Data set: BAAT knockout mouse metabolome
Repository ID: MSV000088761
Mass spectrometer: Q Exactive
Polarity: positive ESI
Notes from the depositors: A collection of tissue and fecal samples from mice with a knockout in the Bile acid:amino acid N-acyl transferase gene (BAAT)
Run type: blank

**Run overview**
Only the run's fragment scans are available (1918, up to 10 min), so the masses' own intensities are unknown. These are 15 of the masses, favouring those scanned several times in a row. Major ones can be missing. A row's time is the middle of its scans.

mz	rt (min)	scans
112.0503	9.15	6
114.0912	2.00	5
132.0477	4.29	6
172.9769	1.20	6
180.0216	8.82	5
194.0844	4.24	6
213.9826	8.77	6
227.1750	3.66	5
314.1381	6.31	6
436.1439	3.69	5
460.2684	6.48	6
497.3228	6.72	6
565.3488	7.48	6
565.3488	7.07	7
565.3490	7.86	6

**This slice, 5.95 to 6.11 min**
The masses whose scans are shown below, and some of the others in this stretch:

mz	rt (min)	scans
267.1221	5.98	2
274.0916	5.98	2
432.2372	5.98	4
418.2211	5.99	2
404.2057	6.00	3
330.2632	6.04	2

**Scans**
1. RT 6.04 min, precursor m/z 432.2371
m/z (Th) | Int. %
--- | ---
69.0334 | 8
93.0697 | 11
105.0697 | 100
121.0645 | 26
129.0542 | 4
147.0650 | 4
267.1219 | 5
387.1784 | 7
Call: Best ion formula, uncertain: C24H34NO6+. Confidence 0.85.
Peaks:
  387.1784 C22H27O6+
  267.1219 C14H19O5+
  121.0645 C8H9O+
  105.0697 C8H9+
  93.0697 C7H9+
  69.0334 C4H5O+

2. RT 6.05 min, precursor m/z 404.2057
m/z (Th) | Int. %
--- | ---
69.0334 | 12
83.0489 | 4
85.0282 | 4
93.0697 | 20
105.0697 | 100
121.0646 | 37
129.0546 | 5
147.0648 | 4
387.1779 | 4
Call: C22H30NO6+; most likely C22H26O6 as [M+NH4]+. No structure assigned. Confidence 0.97.
Chance of each structure for C22H26O6 [M+NH4]+:
  Cc1ccc(C2OC3COC(c4ccc(C)cc4)OC3C(C(O)CO)O2)cc1, p=47%
  Cc1ccc(C2OCC(C(O)C(O)C3COC(c4ccc(C)cc4)O3)O2)cc1, p=9%
  Cc1ccccc1C1OC2COC(c3ccccc3C)OC2C(C(O)CO)O1, p=4%
  Cc1ccc(C2OCC(C3OC(c4ccc(C)cc4)OC3C(O)CO)O2)cc1, p=3%
  other, p=37%
Peaks:
  147.0648 C6H11O4+
  129.0546 C6H9O3+
  121.0646 C8H9O+
  105.0697 C8H9+
  93.0697 C7H9+
  85.0282 C4H5O2+
  69.0334 C4H5O+

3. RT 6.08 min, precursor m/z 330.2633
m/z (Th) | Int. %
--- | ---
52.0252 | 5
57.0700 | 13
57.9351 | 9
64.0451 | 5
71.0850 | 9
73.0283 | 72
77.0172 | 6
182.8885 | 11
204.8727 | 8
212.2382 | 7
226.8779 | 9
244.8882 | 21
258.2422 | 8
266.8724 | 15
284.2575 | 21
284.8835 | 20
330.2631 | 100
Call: Composition C18H36NO4+; not identified further. Confidence 0.96.
Peaks:
  330.2631 precursor
  284.2575 C17H34NO2+
  258.2422 C15H32NO2+
  73.0283 C3H5O2+
  71.0850 C5H11+
  57.0700 C4H9+

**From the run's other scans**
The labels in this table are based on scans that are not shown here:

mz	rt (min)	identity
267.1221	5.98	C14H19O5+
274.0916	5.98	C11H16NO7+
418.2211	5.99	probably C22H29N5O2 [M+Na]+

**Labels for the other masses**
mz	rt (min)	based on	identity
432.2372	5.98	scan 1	tentatively C24H34NO6+
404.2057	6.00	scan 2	probably C22H26O6 [M+NH4]+
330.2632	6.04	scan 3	C18H36NO4+